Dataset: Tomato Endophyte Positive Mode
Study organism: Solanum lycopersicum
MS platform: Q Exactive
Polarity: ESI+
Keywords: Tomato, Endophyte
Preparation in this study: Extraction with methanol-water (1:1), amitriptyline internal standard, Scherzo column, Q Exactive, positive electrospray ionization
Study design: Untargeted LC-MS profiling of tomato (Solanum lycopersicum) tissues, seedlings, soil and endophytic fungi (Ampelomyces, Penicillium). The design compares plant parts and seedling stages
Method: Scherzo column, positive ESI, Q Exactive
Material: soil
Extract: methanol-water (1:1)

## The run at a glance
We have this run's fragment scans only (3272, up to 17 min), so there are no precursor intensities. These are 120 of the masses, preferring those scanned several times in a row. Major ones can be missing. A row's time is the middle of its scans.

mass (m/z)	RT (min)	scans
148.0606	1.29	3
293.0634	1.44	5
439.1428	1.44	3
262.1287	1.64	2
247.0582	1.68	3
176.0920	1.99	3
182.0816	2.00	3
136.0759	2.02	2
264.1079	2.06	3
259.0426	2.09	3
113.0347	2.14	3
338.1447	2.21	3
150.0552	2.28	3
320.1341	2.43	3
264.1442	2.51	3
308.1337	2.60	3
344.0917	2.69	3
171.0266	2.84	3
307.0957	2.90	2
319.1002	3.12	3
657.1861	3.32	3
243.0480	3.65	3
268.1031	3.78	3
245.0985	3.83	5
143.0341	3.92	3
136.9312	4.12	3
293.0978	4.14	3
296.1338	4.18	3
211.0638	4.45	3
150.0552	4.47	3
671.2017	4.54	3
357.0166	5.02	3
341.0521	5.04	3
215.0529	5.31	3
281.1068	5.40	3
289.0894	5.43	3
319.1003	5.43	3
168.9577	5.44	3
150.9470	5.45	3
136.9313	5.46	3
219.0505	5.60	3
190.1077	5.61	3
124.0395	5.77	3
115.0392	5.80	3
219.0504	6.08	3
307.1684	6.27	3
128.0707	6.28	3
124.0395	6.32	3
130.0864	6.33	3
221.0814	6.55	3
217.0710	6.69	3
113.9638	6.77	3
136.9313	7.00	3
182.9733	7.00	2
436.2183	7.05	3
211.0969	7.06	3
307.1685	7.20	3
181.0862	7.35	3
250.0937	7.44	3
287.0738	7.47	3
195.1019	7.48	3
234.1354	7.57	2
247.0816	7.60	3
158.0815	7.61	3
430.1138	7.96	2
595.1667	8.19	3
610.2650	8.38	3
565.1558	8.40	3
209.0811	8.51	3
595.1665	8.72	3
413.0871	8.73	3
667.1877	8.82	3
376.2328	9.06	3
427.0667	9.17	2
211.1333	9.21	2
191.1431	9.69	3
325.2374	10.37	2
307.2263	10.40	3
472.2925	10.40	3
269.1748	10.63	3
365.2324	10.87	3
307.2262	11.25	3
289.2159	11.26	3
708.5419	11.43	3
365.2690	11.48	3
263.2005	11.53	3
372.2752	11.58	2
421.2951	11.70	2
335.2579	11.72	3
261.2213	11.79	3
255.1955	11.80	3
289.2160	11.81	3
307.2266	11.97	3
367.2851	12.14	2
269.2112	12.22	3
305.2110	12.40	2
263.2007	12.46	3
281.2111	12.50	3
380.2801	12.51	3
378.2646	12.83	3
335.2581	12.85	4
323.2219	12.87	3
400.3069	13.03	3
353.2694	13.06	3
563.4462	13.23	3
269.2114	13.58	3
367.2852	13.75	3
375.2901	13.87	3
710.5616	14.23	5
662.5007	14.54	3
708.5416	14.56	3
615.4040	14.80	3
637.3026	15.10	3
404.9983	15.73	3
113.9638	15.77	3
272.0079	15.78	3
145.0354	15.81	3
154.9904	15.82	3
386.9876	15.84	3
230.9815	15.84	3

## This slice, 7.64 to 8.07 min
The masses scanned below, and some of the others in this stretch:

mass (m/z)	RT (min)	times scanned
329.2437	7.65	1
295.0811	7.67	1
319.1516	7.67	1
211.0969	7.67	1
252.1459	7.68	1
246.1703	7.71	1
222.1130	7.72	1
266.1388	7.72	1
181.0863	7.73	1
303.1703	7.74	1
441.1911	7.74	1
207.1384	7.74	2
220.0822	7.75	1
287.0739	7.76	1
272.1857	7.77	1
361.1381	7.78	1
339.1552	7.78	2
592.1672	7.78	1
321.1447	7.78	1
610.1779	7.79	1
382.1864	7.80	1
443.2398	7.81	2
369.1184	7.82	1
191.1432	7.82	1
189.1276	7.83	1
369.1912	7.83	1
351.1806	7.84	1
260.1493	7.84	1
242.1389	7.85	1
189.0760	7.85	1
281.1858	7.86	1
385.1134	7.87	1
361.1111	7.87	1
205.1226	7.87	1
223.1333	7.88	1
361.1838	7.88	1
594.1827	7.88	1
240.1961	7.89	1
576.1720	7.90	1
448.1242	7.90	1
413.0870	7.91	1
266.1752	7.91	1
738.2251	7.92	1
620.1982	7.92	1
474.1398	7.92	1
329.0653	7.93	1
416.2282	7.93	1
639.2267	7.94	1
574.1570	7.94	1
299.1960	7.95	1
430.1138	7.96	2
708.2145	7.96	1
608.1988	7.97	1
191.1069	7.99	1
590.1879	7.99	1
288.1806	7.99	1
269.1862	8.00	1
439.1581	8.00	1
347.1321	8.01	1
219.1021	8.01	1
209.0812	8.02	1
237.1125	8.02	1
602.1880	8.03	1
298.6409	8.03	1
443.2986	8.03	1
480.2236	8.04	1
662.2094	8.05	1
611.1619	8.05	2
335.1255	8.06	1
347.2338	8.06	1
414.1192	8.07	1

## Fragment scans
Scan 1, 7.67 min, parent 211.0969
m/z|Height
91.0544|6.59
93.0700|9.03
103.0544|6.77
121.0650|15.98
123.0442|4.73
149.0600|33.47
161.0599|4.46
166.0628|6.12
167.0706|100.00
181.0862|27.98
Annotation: The ion is C11H15O4+. Confidence 1.00.
Fragment ions: 91.0544 = C7H7+ (C4H8O4 lost) | 93.0700 = C7H9+ (C4H6O4 lost) | 103.0544 = C8H7+ (C3H8O4 lost) | 121.0650 = C8H9O+ (C3H6O3 lost) | 123.0442 = C7H7O2+ (C4H8O2 lost) | 149.0600 = C9H9O2+ (C2H6O2 lost) | 161.0599 = C10H9O2+ | 167.0706 = C9H11O3+ (C2H4O lost) | 181.0862 = C10H13O3+ (CH2O lost)

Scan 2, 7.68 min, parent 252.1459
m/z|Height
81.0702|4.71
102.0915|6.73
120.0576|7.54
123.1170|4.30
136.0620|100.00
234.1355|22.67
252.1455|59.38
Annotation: Likely formula C11H17N5O2 ([M+H]+, ion C11H18N5O2+). Confidence 0.86. Likely class: Imidazopyrimidines.
Fragment ions: 81.0702 = C6H9+ (C5H9N5O2 lost) | 102.0915 = C5H12NO+ (C6H6N4O lost) | 136.0620 = C5H6N5+ (C6H12O2 lost) | 234.1355 = C11H16N5O+ (H2O lost) | 252.1455 = C11H18N5O2+ precursor

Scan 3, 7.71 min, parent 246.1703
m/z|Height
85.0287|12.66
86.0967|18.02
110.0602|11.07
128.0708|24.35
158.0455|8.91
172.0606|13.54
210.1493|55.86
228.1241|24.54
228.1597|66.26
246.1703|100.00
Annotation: The ion is C12H24NO4+. Confidence 0.98.
Fragment ions: 85.0287 = C4H5O2+ (C8H19NO2 lost) | 86.0967 = C5H12N+ (C7H12O4 lost) | 110.0602 = C6H8NO+ | 128.0708 = C6H10NO2+ (C6H14O2 lost) | 210.1493 = C12H20NO2+ (2 H2O lost) | 228.1597 = C12H22NO3+ (H2O lost) | 246.1703 = C12H24NO4+ precursor

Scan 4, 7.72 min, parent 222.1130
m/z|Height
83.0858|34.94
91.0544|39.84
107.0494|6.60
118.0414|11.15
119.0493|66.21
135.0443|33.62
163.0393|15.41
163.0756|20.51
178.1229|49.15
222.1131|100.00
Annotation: The ion is C12H16NO3+. Confidence 1.00.
Fragment ions: 83.0858 = C6H11+ (C6H5NO3 lost) | 91.0544 = C7H7+ (C5H9NO3 lost) | 107.0494 = C7H7O+ (C5H9NO2 lost) | 118.0414 = C8H6O+• | 119.0493 = C8H7O+ (C4H9NO2 lost) | 135.0443 = C8H7O2+ (C4H9NO lost) | 163.0393 = C9H7O3+ (C3H9N lost) | 163.0756 = C10H11O2+ (C2H5NO lost) | 178.1229 = C11H16NO+ (CO2 lost) | 222.1131 = C12H16NO3+ precursor

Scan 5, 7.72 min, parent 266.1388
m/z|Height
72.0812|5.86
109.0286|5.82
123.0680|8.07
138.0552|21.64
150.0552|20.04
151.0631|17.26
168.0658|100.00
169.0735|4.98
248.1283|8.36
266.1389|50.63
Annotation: The ion is C14H20NO4+. Confidence 1.00. Likely class: Pyridines and derivatives.
Fragment ions: 72.0812 = C4H10N+ (C10H10O4 lost) | 109.0286 = C6H5O2+ (C8H15NO2 lost) | 138.0552 = C7H8NO2+ (C7H12O2 lost) | 150.0552 = C8H8NO2+ (C6H12O2 lost) | 151.0631 = C8H9NO2+• | 168.0658 = C8H10NO3+ (C6H10O lost) | 248.1283 = C14H18NO3+ (H2O lost) | 266.1389 = C14H20NO4+ precursor

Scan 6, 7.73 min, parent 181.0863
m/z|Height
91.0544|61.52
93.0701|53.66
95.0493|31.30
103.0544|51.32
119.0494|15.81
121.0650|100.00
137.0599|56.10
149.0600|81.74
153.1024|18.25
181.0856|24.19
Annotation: The ion is C10H13O3+. Confidence 1.00.
Fragment ions: 91.0544 = C7H7+ (C3H6O3 lost) | 93.0701 = C7H9+ (C3H4O3 lost) | 95.0493 = C6H7O+ (C4H6O2 lost) | 103.0544 = C8H7+ (C2H6O3 lost) | 119.0494 = C8H7O+ (C2H6O2 lost) | 121.0650 = C8H9O+ (C2H4O2 lost) | 137.0599 = C8H9O2+ (C2H4O lost) | 149.0600 = C9H9O2+ (CH4O lost) | 181.0856 = C10H13O3+ precursor

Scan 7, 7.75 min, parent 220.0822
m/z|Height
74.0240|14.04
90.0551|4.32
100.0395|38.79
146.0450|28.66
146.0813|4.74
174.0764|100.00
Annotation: Likely formula C8H13NO6 ([M+H]+, ion C8H14NO6+). Confidence 0.98. Likely class: Carboxylic acids and derivatives.
Fragment ions: 74.0240 = C2H4NO2+ (C6H10O4 lost) | 90.0551 = C3H8NO2+ (C5H6O4 lost) | 100.0395 = C4H6NO2+ (C4H8O4 lost) | 146.0450 = C5H8NO4+ (C3H6O2 lost) | 146.0813 = C6H12NO3+ (C2H2O3 lost) | 174.0764 = C7H12NO4+ (CH2O2 lost)

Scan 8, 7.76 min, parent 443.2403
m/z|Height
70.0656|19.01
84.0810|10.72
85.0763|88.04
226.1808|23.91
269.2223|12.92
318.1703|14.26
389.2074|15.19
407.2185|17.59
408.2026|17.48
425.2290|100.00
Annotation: Losses from the precursor: H2O to 425.2290, H2O + NH3 to 408.2026, 2 H2O to 407.2185. Formula candidates: C21H35N2O8+ 0.55; C22H31N6O4+ 0.13. Top candidate: [M+H]+ of C21H34N2O8. Under C21H35N2O8+: fragments: 425.2290 C21H33N2O7+, 408.2026 C21H30NO7+, 407.2185 C21H31N2O6+, 389.2074 C21H29N2O5+, 318.1703 C18H24NO4+, 269.2223 C15H29N2O2+, 226.1808 C13H24NO2+, 85.0763 C4H9N2+, 84.0810 C5H10N+, 70.0656 C4H8N+. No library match.

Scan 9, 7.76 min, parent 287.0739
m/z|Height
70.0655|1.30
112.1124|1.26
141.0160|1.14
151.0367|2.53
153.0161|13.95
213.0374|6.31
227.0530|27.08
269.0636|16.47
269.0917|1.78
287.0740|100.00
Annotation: Likely formula C10H16O8 ([M+Na]+, ion C10H16NaO8+). Confidence 0.99.
Fragment ions: 141.0160 = C4H6NaO4+ (C6H10O4 lost) | 151.0367 = C6H8NaO3+ (C4H8O5 lost) | 153.0161 = C5H6NaO4+ (C5H10O4 lost) | 213.0374 = C7H10NaO6+ (C3H6O2 lost) | 227.0530 = C8H12NaO6+ (C2H4O2 lost) | 269.0636 = C10H14NaO7+ (H2O lost) | 287.0740 = C10H16NaO8+ precursor

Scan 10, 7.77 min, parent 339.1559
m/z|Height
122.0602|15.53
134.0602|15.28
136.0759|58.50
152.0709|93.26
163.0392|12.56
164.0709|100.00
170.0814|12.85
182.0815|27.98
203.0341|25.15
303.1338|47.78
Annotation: The ion is C16H23N2O6+. Confidence 0.93.
Fragment ions: 122.0602 = C7H8NO+ | 134.0602 = C8H8NO+ | 136.0759 = C8H10NO+ | 152.0709 = C8H10NO2+ (C8H13NO4 lost) | 163.0392 = C9H7O3+ (C7H16N2O3 lost) | 164.0709 = C9H10NO2+ (C7H13NO4 lost) | 170.0814 = C8H12NO3+ (C8H11NO3 lost) | 182.0815 = C9H12NO3+ (C7H11NO3 lost) | 303.1338 = C16H19N2O4+ (2 H2O lost)

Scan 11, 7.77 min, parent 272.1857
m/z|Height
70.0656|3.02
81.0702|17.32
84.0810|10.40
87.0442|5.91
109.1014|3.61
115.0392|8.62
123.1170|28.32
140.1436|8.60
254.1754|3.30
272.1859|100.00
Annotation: The ion is C14H26NO4+. Confidence 0.99.
Fragment ions: 70.0656 = C4H8N+ | 81.0702 = C6H9+ (C8H17NO4 lost) | 84.0810 = C5H10N+ (C9H16O4 lost) | 87.0442 = C4H7O2+ (C10H19NO2 lost) | 109.1014 = C8H13+ (C6H13NO4 lost) | 115.0392 = C5H7O3+ (C9H19NO lost) | 123.1170 = C9H15+ (C5H11NO4 lost) | 140.1436 = C9H18N+ (C5H8O4 lost) | 254.1754 = C14H24NO3+ (H2O lost) | 272.1859 = C14H26NO4+ precursor

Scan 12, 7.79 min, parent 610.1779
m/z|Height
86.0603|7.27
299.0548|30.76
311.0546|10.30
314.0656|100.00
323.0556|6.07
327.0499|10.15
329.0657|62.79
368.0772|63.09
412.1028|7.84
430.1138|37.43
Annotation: The ion is C27H32NO15+. Confidence 0.98.
Fragment ions: 86.0603 = C4H8NO+ | 299.0548 = C16H11O6+ | 311.0546 = C17H11O6+ | 314.0656 = C16H12NO6+ | 323.0556 = C18H11O6+ | 327.0499 = C17H11O7+ | 329.0657 = C17H13O7+ | 368.0772 = C19H14NO7+ | 412.1028 = C21H18NO8+ (C6H14O7 lost) | 430.1138 = C21H20NO9+ (C6H12O6 lost)

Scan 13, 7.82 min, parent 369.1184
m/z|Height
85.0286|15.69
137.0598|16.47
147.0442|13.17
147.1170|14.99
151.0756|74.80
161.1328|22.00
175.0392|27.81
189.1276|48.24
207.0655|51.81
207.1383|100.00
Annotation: The ion is C17H21O9+. Confidence 0.99.
Fragment ions: 85.0286 = C4H5O2+ | 137.0598 = C8H9O2+ | 147.0442 = C9H7O2+ | 147.1170 = C11H15+ | 151.0756 = C9H11O2+ | 161.1328 = C12H17+ | 175.0392 = C10H7O3+ (C7H14O6 lost) | 189.1276 = C13H17O+ (C4H4O8 lost) | 207.0655 = C11H11O4+ (C6H10O5 lost) | 207.1383 = C13H19O2+ (C4H2O7 lost)

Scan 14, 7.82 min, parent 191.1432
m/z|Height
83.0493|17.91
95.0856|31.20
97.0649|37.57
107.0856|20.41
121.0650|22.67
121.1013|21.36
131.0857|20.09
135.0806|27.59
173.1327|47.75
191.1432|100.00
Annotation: Likely formula C13H18O ([M+H]+, ion C13H19O+). Confidence 0.86.
Structure candidates for C13H18O [M+H]+, most likely first: 4a,5,6-trimethyl-3,4,5,6-tetrahydronaphthalen-2-one, CC1C=CC2=CC(=O)CCC2(C)C1C, p=8% | 4a,6,6-trimethyl-4,5-dihydro-3H-naphthalen-2-one, CC1(C)C=CC2=CC(=O)CCC2(C)C1, p=8% | something else, p=84%
Fragment ions: 83.0493 = C5H7O+ (C8H12 lost) | 95.0856 = C7H11+ (C6H8O lost) | 97.0649 = C6H9O+ (C7H10 lost) | 107.0856 = C8H11+ (C5H8O lost) | 121.0650 = C8H9O+ (C5H10 lost) | 131.0857 = C10H11+ (C3H8O lost) | 135.0806 = C9H11O+ (C4H8 lost) | 173.1327 = C13H17+ (H2O lost) | 191.1432 = C13H19O+ precursor

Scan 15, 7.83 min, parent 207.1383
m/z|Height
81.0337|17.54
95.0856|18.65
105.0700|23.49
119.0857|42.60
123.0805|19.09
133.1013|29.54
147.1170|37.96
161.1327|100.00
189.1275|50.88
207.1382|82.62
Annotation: The ion is C13H19O2+. Confidence 1.00.
Fragment ions: 81.0337 = C5H5O+ (C8H14O lost) | 95.0856 = C7H11+ (C6H8O2 lost) | 105.0700 = C8H9+ (C5H10O2 lost) | 119.0857 = C9H11+ (C4H8O2 lost) | 123.0805 = C8H11O+ (C5H8O lost) | 147.1170 = C11H15+ (C2H4O2 lost) | 161.1327 = C12H17+ (CH2O2 lost) | 189.1275 = C13H17O+ (H2O lost) | 207.1382 = C13H19O2+ precursor

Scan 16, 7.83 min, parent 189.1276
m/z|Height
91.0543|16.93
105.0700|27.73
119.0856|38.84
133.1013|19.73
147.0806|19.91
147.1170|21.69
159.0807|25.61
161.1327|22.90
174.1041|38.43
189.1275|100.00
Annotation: The ion is C13H17O+. Confidence 1.00.
Fragment ions: 91.0543 = C7H7+ (C6H10O lost) | 105.0700 = C8H9+ (C5H8O lost) | 119.0856 = C9H11+ (C4H6O lost) | 147.0806 = C10H11O+ (C3H6 lost) | 147.1170 = C11H15+ (C2H2O lost) | 159.0807 = C11H11O+ (C2H6 lost) | 161.1327 = C12H17+ (CO lost) | 174.1041 = C12H14O+• | 189.1275 = C13H17O+ precursor

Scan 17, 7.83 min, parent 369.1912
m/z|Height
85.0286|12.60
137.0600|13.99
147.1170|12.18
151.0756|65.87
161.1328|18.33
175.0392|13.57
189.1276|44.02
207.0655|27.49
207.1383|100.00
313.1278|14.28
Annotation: The ion is C19H29O7+. Confidence 0.99.
Fragment ions: 85.0286 = C4H5O2+ | 137.0600 = C8H9O2+ | 147.1170 = C11H15+ | 151.0756 = C9H11O2+ | 161.1328 = C12H17+ | 175.0392 = C10H7O3+ | 189.1276 = C13H17O+ (C6H12O6 lost) | 207.0655 = C11H11O4+ (C8H18O3 lost) | 207.1383 = C13H19O2+ (C6H10O5 lost) | 313.1278 = C15H21O7+ (C4H8 lost)

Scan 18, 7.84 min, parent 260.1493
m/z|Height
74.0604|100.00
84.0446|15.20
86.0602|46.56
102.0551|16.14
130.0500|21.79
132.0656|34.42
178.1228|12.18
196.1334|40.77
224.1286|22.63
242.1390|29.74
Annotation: Likely formula C12H21NO5 ([M+H]+, ion C12H22NO5+). Confidence 0.96. Likely class: Carboxylic acids and derivatives.
Fragment ions: 74.0604 = C3H8NO+ (C9H14O4 lost) | 84.0446 = C4H6NO+ (C8H16O4 lost) | 86.0602 = C4H8NO+ (C8H14O4 lost) | 102.0551 = C4H8NO2+ (C8H14O3 lost) | 130.0500 = C5H8NO3+ (C7H14O2 lost) | 132.0656 = C5H10NO3+ (C7H12O2 lost) | 178.1228 = C11H16NO+ | 196.1334 = C11H18NO2+ (CH2O2 + H2O lost) | 224.1286 = C12H18NO3+ (2 H2O lost) | 242.1390 = C12H20NO4+ (H2O lost)

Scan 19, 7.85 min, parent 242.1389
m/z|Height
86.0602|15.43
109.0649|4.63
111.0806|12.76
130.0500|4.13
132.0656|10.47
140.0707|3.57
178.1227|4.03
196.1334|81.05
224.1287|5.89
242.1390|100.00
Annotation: Appears at about the same time as scan 18, and the two masses fit one molecule, C12H21NO5, as [M+H]+ there and [M+H-H2O]+ here. So this ion is probably C12H20NO4+.
Fragment ions: 86.0602 = C4H8NO+ (C8H12O3 lost) | 109.0649 = C7H9O+ (C5H11NO3 lost) | 111.0806 = C7H11O+ (C5H9NO3 lost) | 130.0500 = C5H8NO3+ (C7H12O lost) | 132.0656 = C5H10NO3+ (C7H10O lost) | 140.0707 = C7H10NO2+ (C5H10O2 lost) | 178.1227 = C11H16NO+ (CH2O2 + H2O lost) | 196.1334 = C11H18NO2+ (CH2O2 lost) | 224.1287 = C12H18NO3+ (H2O lost) | 242.1390 = C12H20NO4+ precursor

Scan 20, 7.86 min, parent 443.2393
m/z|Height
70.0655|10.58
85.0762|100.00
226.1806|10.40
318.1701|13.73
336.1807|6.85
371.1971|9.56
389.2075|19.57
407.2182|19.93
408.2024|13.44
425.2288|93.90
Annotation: C21H35N2O8+ fits the precursor's mass; [M+H]+ of C21H34N2O8. Structure not assigned.
Fragment ions: 70.0655 = C4H8N+ | 85.0762 = C4H9N2+ | 226.1806 = C13H24NO2+ | 318.1701 = C18H24NO4+ | 336.1807 = C18H26NO5+ (C3H9NO3 lost) | 371.1971 = C21H27N2O4+ | 389.2075 = C21H29N2O5+ (3 H2O lost) | 407.2182 = C21H31N2O6+ (2 H2O lost) | 408.2024 = C21H30NO7+ (H2O + NH3 lost) | 425.2288 = C21H33N2O7+ (H2O lost)

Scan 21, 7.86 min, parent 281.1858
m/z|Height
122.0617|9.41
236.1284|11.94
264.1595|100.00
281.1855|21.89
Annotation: The ion is C15H25N2O3+. Confidence 0.96.
Fragment ions: 236.1284 = C13H18NO3+ (C2H7N lost) | 264.1595 = C15H22NO3+ (NH3 lost) | 281.1855 = C15H25N2O3+ precursor

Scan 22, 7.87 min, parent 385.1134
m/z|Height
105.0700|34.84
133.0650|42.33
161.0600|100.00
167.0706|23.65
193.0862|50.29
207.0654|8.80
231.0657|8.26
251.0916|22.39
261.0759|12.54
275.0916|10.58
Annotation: The ion is C17H21O10+. Confidence 0.99.
Fragment ions: 105.0700 = C8H9+ | 133.0650 = C9H9O+ | 161.0600 = C10H9O2+ | 167.0706 = C9H11O3+ | 193.0862 = C11H13O3+ (C6H8O7 lost) | 207.0654 = C11H11O4+ (C6H10O6 lost) | 231.0657 = C13H11O4+ (C4H10O6 lost) | 251.0916 = C13H15O5+ (C4H6O5 lost) | 261.0759 = C14H13O5+ (C3H8O5 lost) | 275.0916 = C15H15O5+ (C2H6O5 lost)

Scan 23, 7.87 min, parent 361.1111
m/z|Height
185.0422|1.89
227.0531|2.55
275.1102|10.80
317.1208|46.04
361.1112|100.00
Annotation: Likely formula C13H22O10 ([M+Na]+, ion C13H22NaO10+). Confidence 0.96.
Fragment ions: 185.0422 = C6H10NaO5+ (C7H12O5 lost) | 227.0531 = C8H12NaO6+ (C5H10O4 lost) | 275.1102 = C10H20NaO7+ (C3H2O3 lost) | 317.1208 = C12H22NaO8+ (CO2 lost) | 361.1112 = C13H22NaO10+ precursor

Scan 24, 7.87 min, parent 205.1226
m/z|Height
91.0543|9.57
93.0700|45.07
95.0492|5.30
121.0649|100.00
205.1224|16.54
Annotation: The ion is C13H17O2+. Confidence 1.00.
Fragment ions: 91.0543 = C7H7+ (C6H10O2 lost) | 93.0700 = C7H9+ (C6H8O2 lost) | 95.0492 = C6H7O+ (C7H10O lost) | 121.0649 = C8H9O+ (C5H8O lost) | 205.1224 = C13H17O2+ precursor

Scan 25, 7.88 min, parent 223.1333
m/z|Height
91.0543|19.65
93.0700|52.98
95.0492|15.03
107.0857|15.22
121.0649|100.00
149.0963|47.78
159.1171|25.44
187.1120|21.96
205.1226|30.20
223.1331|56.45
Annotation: The ion is C13H19O3+. Confidence 1.00.
Fragment ions: 91.0543 = C7H7+ (C6H12O3 lost) | 93.0700 = C7H9+ (C6H10O3 lost) | 95.0492 = C6H7O+ (C7H12O2 lost) | 107.0857 = C8H11+ (C5H8O3 lost) | 121.0649 = C8H9O+ (C5H10O2 lost) | 149.0963 = C10H13O+ (C3H6O2 lost) | 159.1171 = C12H15+ (CH2O2 + H2O lost) | 187.1120 = C13H15O+ (2 H2O lost) | 205.1226 = C13H17O2+ (H2O lost) | 223.1331 = C13H19O3+ precursor

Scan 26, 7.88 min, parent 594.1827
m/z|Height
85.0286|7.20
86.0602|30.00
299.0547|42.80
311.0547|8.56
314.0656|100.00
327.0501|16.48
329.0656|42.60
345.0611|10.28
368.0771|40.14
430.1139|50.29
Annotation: The ion is C27H32NO14+. Confidence 0.96.
Fragment ions: 85.0286 = C4H5O2+ | 86.0602 = C4H8NO+ | 299.0547 = C16H11O6+ | 311.0547 = C17H11O6+ | 314.0656 = C16H12NO6+ | 327.0501 = C17H11O7+ | 329.0656 = C17H13O7+ | 345.0611 = C17H13O8+ | 368.0771 = C19H14NO7+ | 430.1139 = C21H20NO9+ (C6H12O5 lost)

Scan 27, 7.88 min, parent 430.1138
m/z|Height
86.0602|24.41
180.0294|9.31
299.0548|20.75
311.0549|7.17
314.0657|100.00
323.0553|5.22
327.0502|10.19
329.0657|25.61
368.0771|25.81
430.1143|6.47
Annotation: Ion formula probably C21H20NO9+. Confidence 0.79.
Fragment ions: 86.0602 = C4H8NO+ | 180.0294 = C8H6NO4+ | 299.0548 = C16H11O6+ (C5H9NO3 lost) | 311.0549 = C17H11O6+ (C4H9NO3 lost) | 314.0657 = C16H12NO6+ (C5H8O3 lost) | 323.0553 = C18H11O6+ (C3H9NO3 lost) | 327.0502 = C17H11O7+ (C4H9NO2 lost) | 329.0657 = C17H13O7+ (C4H7NO2 lost) | 368.0771 = C19H14NO7+ (C2H6O2 lost) | 430.1143 = C21H20NO9+ precursor

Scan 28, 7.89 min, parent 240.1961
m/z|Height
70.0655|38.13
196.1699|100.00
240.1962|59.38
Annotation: The ion is C14H26NO2+. Confidence 0.98.
Fragment ions: 70.0655 = C4H8N+ (C10H18O2 lost) | 196.1699 = C12H22NO+ (C2H4O lost) | 240.1962 = C14H26NO2+ precursor

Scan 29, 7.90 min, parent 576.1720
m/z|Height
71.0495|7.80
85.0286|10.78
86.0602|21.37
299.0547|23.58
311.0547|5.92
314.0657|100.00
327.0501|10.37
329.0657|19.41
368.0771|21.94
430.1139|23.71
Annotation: The ion is C27H30NO13+. Another ion of the same compound would help confirm this. Confidence 0.93.
Fragment ions: 71.0495 = C4H7O+ | 85.0286 = C4H5O2+ | 86.0602 = C4H8NO+ | 299.0547 = C16H11O6+ | 311.0547 = C17H11O6+ | 314.0657 = C16H12NO6+ | 327.0501 = C17H11O7+ | 329.0657 = C17H13O7+ | 368.0771 = C19H14NO7+ | 430.1139 = C21H20NO9+ (C6H10O4 lost)

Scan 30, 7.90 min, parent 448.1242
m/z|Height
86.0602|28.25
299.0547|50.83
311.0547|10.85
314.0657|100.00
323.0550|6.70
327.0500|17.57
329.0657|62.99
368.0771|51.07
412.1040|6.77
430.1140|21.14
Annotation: The ion is C21H22NO10+. Confidence 1.00. Likely class: Flavonoids.
Fragment ions: 86.0602 = C4H8NO+ | 299.0547 = C16H11O6+ (C5H11NO4 lost) | 311.0547 = C17H11O6+ (C4H11NO4 lost) | 314.0657 = C16H12NO6+ (C5H10O4 lost) | 323.0550 = C18H11O6+ | 327.0500 = C17H11O7+ (C4H11NO3 lost) | 329.0657 = C17H13O7+ (C4H9NO3 lost) | 368.0771 = C19H14NO7+ | 412.1040 = C21H18NO8+ (2 H2O lost) | 430.1140 = C21H20NO9+ (H2O lost)

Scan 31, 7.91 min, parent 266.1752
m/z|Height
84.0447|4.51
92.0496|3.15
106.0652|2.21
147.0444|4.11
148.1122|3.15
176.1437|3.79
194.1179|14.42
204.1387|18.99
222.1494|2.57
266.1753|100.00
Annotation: The ion is C15H24NO3+. Confidence 0.99.
Fragment ions: 84.0447 = C4H6NO+ (C11H18O2 lost) | 92.0496 = C6H6N+ (C9H18O3 lost) | 106.0652 = C7H8N+ (C8H16O3 lost) | 148.1122 = C10H14N+ (C5H10O3 lost) | 176.1437 = C12H18N+ (C3H6O3 lost) | 194.1179 = C11H16NO2+ (C4H8O lost) | 204.1387 = C13H18NO+ (C2H6O2 lost) | 222.1494 = C13H20NO2+ (C2H4O lost) | 266.1753 = C15H24NO3+ precursor

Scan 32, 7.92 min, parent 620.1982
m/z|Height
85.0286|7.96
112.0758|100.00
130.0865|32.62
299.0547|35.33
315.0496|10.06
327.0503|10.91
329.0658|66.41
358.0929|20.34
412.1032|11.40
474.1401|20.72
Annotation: Likely formula C29H33NO14 ([M+H]+, ion C29H34NO14+). Confidence 0.93.
Fragment ions: 85.0286 = C4H5O2+ | 112.0758 = C6H10NO+ | 130.0865 = C6H12NO2+ | 299.0547 = C16H11O6+ | 315.0496 = C16H11O7+ | 327.0503 = C17H11O7+ | 329.0658 = C17H13O7+ | 358.0929 = C18H16NO7+ | 412.1032 = C21H18NO8+ | 474.1401 = C23H24NO10+ (C6H10O4 lost)

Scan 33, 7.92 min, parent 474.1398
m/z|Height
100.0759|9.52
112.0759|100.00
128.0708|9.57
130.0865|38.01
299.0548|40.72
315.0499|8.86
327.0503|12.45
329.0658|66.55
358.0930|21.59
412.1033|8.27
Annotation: The ion is C23H24NO10+. Confidence 0.96.
Fragment ions: 100.0759 = C5H10NO+ | 112.0759 = C6H10NO+ | 128.0708 = C6H10NO2+ | 130.0865 = C6H12NO2+ | 299.0548 = C16H11O6+ (C7H13NO4 lost) | 315.0499 = C16H11O7+ (C7H13NO3 lost) | 327.0503 = C17H11O7+ (C6H13NO3 lost) | 329.0658 = C17H13O7+ (C6H11NO3 lost) | 358.0930 = C18H16NO7+ (C5H8O3 lost) | 412.1033 = C21H18NO8+ (C2H6O2 lost)

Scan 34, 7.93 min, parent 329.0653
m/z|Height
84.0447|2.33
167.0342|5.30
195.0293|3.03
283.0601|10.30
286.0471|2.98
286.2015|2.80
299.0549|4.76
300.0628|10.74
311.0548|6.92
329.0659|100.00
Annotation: Losses from the precursor: H2O to 311.0548, CH2O to 299.0549, CH2O2 to 283.0601. By mass alone: 84.0447 C4H6NO+. Possible markers: 84.0447 (glutamate or glutamine fragment). Formula candidates: C9H17N2O9S+ 0.17; C11H14N4O6P+ 0.10. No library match.

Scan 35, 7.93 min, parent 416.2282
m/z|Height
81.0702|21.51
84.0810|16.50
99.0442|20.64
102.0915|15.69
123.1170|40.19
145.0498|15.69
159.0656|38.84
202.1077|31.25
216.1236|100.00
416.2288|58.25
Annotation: Likely formula C20H33NO8 ([M+H]+, ion C20H34NO8+). Confidence 0.94.
Fragment ions: 81.0702 = C6H9+ | 84.0810 = C5H10N+ | 99.0442 = C5H7O2+ | 102.0915 = C5H12NO+ | 123.1170 = C9H15+ | 145.0498 = C6H9O4+ | 159.0656 = C7H11O4+ | 202.1077 = C9H16NO4+ | 216.1236 = C10H18NO4+ | 416.2288 = C20H34NO8+ precursor

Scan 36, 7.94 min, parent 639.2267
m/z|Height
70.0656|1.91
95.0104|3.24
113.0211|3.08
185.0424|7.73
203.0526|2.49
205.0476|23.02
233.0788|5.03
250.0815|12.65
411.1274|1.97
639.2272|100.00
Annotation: Likely formula C28H40O15 ([M+Na]+, ion C28H40NaO15+). Confidence 0.95.
Fragment ions: 95.0104 = C3H4NaO2+ | 113.0211 = C3H6NaO3+ | 185.0424 = C6H10NaO5+ | 203.0526 = C6H12NaO6+ | 205.0476 = C9H10NaO4+ | 233.0788 = C11H14NaO4+ | 250.0815 = C11H15NaO5+• | 411.1274 = C17H24NaO10+ | 639.2272 = C28H40NaO15+ precursor

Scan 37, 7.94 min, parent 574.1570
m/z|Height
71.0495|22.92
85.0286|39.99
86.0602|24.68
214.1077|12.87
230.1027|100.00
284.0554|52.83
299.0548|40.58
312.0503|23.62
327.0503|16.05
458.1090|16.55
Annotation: Formula candidates: C27H28NO13+ 0.68. Under C27H28NO13+: assigned product ions: 458.1090 C22H20NO10+, 327.0503 C17H11O7+, 312.0503 C16H10NO6+, 299.0548 C16H11O6+, 284.0554 C15H10NO5+, 230.1027 C10H16NO5+, 214.1077 C10H16NO4+, 85.0286 C4H5O2+, 71.0495 C4H7O+. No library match.

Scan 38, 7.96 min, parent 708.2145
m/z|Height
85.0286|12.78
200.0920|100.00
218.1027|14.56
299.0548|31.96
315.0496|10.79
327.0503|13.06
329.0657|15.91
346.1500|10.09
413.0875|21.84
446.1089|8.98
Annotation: Formula candidates: C32H38NO17+ 0.87. Under C32H38NO17+: fragment formulas: 446.1089 C21H20NO10+, 413.0875 C21H17O9+, 346.1500 C15H24NO8+, 329.0657 C17H13O7+, 327.0503 C17H11O7+, 315.0496 C16H11O7+, 299.0548 C16H11O6+, 218.1027 C9H16NO5+, 200.0920 C9H14NO4+, 85.0286 C4H5O2+. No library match.

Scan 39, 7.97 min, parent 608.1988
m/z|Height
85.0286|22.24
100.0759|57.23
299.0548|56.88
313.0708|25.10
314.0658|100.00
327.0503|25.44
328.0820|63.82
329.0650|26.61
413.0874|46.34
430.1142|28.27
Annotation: Likely formula C28H33NO14 ([M+H]+, ion C28H34NO14+). Confidence 0.93.
Fragment ions: 85.0286 = C4H5O2+ | 100.0759 = C5H10NO+ | 299.0548 = C16H11O6+ | 313.0708 = C17H13O6+ | 314.0658 = C16H12NO6+ | 327.0503 = C17H11O7+ | 328.0820 = C17H14NO6+ | 329.0650 = C17H13O7+ | 413.0874 = C21H17O9+ (C7H17NO5 lost) | 430.1142 = C21H20NO9+ (C7H14O5 lost)

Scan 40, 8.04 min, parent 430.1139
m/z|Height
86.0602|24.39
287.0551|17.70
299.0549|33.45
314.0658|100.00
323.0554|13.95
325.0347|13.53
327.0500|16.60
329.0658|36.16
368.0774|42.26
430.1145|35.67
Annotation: Ion formula probably C21H20NO9+. Confidence 0.79.
Fragment ions: 86.0602 = C4H8NO+ | 287.0551 = C15H11O6+ (C6H9NO3 lost) | 299.0549 = C16H11O6+ (C5H9NO3 lost) | 314.0658 = C16H12NO6+ (C5H8O3 lost) | 323.0554 = C18H11O6+ (C3H9NO3 lost) | 325.0347 = C17H9O7+ (C4H11NO2 lost) | 327.0500 = C17H11O7+ (C4H9NO2 lost) | 329.0658 = C17H13O7+ (C4H7NO2 lost) | 368.0774 = C19H14NO7+ (C2H6O2 lost) | 430.1145 = C21H20NO9+ precursor

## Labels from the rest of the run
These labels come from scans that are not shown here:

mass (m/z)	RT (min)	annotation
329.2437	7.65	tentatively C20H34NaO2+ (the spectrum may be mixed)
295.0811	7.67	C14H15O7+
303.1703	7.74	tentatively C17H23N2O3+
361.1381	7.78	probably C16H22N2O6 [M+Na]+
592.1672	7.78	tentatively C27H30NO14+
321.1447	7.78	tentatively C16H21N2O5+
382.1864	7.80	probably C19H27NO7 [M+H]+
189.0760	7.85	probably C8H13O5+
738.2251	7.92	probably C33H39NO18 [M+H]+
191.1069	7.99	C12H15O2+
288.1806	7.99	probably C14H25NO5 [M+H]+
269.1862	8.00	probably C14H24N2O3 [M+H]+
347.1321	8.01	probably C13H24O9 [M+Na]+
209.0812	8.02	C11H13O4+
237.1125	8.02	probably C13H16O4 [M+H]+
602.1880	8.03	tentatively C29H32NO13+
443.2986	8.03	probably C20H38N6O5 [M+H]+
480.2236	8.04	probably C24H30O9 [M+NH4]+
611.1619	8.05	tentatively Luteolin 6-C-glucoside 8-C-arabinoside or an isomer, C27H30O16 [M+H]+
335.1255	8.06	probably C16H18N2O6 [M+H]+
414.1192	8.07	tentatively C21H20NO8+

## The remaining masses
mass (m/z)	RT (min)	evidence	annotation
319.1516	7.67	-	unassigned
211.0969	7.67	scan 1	C11H15O4+
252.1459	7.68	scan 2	probably C11H17N5O2 [M+H]+
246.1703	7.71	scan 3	C12H24NO4+
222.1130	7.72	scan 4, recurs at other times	C12H16NO3+ (perhaps background, or a peak's tail)
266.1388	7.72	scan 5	C14H20NO4+
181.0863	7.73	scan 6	C10H13O3+
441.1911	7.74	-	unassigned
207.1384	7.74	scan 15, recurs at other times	C13H19O2+ (perhaps background, or a peak's tail)
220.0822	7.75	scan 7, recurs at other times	probably C8H13NO6 [M+H]+ (perhaps background, or a peak's tail)
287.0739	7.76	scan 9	probably C10H16O8 [M+Na]+
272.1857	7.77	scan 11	C14H26NO4+
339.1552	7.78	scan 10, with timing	probably [M+H]+ of the molecule that gives 361.1381 (C16H22N2O6)
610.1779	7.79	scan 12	C27H32NO15+
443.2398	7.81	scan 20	probably C21H34N2O8 [M+H]+
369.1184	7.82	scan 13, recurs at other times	C17H21O9+ (perhaps background, or a peak's tail)
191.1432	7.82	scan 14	probably C13H18O [M+H]+
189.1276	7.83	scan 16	C13H17O+
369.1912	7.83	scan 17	C19H29O7+
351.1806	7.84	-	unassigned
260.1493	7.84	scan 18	probably C12H21NO5 [M+H]+
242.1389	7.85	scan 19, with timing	probably [M+H-H2O]+ of the molecule that gives 260.1493 (C12H21NO5)
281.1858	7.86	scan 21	C15H25N2O3+
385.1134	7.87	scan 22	C17H21O10+
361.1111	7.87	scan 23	probably C13H22O10 [M+Na]+
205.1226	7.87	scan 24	C13H17O2+
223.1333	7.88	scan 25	C13H19O3+
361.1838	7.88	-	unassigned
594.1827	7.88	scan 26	C27H32NO14+
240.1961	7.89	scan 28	C14H26NO2+
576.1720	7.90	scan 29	probably C27H30NO13+
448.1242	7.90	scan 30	C21H22NO10+
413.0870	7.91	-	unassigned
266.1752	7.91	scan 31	C15H24NO3+
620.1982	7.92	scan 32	probably C29H33NO14 [M+H]+
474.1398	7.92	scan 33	C23H24NO10+
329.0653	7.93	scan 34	unassigned
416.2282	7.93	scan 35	probably C20H33NO8 [M+H]+
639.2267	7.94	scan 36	probably C28H40O15 [M+Na]+
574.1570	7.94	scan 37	unassigned
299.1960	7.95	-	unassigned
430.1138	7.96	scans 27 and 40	tentatively C21H20NO9+
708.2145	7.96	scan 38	unassigned
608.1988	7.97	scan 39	probably C28H33NO14 [M+H]+
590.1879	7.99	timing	probably [M+H-H2O]+ of the molecule that gives 608.1988 (C28H33NO14)
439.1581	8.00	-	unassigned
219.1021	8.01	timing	probably [M+H-H2O]+ of the molecule that gives 237.1125 (C13H16O4)
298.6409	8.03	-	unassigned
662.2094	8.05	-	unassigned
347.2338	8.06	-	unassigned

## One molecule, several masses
- At 7.78 min, 2 masses probably come from one molecule, C16H22N2O6: 361.1381 [M+Na]+ and 339.1552 [M+H]+.
- At 7.84 min, 2 masses probably come from one molecule, C12H21NO5: 260.1493 [M+H]+ and 242.1389 [M+H-H2O]+.
- At 7.97 min, 2 masses probably come from one molecule, C28H33NO14: 608.1988 [M+H]+ and 590.1879 [M+H-H2O]+.
- At 8.02 min, 2 masses probably come from one molecule, C13H16O4: 237.1125 [M+H]+ and 219.1021 [M+H-H2O]+.